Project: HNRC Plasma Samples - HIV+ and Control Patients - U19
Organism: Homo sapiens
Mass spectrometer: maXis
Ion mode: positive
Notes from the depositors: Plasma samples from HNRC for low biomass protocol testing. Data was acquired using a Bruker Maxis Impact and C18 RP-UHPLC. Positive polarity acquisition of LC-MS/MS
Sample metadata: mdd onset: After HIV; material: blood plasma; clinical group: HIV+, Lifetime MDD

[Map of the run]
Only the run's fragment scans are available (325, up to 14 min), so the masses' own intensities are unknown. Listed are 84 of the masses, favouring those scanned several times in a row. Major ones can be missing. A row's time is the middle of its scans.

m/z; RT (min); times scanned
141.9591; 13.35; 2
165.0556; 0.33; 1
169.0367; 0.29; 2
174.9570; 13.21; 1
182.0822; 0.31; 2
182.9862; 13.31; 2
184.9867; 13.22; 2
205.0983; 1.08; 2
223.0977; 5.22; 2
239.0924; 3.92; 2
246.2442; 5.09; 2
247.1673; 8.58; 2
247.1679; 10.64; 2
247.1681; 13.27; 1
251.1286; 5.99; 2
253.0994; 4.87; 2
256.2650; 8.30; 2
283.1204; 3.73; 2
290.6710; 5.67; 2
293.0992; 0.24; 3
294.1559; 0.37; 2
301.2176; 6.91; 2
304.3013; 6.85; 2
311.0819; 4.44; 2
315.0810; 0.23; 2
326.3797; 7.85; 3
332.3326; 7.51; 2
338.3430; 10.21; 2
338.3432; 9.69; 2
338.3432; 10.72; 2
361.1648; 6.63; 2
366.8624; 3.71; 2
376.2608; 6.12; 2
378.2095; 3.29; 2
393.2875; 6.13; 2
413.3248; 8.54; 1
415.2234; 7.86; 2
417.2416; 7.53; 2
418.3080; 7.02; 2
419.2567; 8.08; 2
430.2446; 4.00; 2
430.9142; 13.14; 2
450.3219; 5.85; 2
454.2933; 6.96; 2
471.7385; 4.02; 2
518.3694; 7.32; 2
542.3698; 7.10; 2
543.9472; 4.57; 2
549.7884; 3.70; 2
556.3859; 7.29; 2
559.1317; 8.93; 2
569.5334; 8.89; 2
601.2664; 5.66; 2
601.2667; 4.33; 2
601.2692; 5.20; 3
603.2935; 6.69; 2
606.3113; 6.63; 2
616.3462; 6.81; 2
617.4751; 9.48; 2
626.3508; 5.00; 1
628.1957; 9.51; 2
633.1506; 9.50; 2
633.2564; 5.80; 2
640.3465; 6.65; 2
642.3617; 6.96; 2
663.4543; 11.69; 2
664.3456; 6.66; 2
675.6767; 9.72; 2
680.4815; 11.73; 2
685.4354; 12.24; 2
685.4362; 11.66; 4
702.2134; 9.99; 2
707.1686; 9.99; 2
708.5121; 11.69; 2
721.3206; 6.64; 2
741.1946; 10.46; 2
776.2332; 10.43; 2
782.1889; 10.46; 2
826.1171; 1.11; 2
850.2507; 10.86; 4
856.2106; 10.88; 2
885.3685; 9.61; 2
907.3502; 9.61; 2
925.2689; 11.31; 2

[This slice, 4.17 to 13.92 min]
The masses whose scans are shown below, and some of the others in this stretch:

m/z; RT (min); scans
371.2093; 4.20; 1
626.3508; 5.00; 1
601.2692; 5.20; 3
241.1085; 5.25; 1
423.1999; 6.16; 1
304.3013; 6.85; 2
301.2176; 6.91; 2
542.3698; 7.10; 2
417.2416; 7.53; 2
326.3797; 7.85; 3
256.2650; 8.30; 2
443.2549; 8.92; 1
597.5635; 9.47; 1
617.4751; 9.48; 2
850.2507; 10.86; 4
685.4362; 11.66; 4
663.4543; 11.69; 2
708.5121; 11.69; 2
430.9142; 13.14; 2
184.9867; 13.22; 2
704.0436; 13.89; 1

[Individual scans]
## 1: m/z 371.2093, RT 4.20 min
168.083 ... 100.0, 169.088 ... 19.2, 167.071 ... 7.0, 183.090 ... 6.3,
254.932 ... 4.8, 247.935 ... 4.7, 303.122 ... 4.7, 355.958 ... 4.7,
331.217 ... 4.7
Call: Formula candidates: C20H27N4O3+ 0.12. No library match.

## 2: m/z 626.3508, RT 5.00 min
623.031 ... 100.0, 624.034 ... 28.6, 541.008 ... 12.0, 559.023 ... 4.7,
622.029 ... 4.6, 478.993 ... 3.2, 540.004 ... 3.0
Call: Ion formula probably C32H52NO11+. This scan alone may not settle the call. Some main peaks are unassigned, so the spectrum may be mixed.

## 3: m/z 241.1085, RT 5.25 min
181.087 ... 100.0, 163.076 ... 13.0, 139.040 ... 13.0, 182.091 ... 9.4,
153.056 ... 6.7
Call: Tentatively CMPF, CCCc1oc(CCC(=O)O)c(C(=O)O)c1C (C12H16O5, [M+H]+). (p = 0.68). Class: Fatty Acyls.
Assigned peaks: 139.040 C7H7O3+; 153.056 C8H9O3+ (C4H8O2 lost); 163.076 C10H11O2+ (C2H6O3 lost); 181.087 C10H13O3+ (C2H4O2 lost)
Ranked candidates for C12H16O5 [M+H]+: CMPF, CCCc1oc(CCC(=O)O)c(C(=O)O)c1C, p=68%; 3-methyl-5-carboxypropyl-2-furanpropanoic acid, Cc1cc(CCCC(=O)O)oc1CCC(=O)O, p=4%; none of these, p=28%

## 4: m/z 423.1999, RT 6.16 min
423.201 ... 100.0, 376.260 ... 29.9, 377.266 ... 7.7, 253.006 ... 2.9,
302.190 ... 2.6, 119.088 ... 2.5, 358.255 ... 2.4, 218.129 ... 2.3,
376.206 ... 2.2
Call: Ion formula probably C20H32NaO8+. Another ion of the same compound would help confirm this.

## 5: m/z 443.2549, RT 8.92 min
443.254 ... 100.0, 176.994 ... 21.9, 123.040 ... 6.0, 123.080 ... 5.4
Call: Ion formula probably C21H41NaO6P+.

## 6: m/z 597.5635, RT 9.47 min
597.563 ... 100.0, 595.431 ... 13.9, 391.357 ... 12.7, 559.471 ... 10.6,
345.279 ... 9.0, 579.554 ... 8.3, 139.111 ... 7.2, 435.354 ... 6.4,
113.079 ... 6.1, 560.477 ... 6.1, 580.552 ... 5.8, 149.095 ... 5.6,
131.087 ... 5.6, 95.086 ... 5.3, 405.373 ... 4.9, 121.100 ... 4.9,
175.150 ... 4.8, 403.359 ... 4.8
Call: Ion formula probably C41H73O2+.

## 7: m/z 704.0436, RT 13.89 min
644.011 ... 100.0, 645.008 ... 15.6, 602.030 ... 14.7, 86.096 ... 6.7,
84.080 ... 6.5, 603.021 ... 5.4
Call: Low-mass fragments fit 86.096 C5H12N+, 84.080 C5H10N+. Formula: undetermined. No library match.

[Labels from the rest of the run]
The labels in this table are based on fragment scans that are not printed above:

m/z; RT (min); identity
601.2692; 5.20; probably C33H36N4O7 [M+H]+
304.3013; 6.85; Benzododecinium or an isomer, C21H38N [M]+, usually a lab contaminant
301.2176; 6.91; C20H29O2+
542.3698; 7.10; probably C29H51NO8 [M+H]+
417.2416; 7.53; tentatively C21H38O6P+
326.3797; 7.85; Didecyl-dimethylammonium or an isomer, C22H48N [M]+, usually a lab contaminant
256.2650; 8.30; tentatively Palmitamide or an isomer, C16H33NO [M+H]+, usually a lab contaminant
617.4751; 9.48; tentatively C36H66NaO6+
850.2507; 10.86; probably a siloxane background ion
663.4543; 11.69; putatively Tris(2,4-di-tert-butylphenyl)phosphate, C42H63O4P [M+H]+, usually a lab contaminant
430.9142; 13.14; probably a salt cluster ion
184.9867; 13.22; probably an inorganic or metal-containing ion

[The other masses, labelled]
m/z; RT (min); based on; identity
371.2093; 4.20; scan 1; no label
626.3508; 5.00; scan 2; tentatively C32H52NO11+ (the spectrum may be mixed)
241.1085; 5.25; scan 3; tentatively CMPF, C12H16O5 [M+H]+
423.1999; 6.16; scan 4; tentatively C20H32NaO8+
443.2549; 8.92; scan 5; tentatively C21H41NaO6P+
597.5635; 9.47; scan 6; tentatively C41H73O2+
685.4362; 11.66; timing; probably [M+Na]+ of the molecule that gives 663.4543 (putatively Tris(2,4-di-tert-butylphenyl)phosphate), usually a lab contaminant
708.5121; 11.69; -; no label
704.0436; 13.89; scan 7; no label

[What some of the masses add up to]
- At 11.69 min, 2 masses probably come from one molecule, putatively Tris(2,4-di-tert-butylphenyl)phosphate (C42H63O4P), usually a lab contaminant: 663.4543 [M+H]+ and 685.4362 [M+Na]+.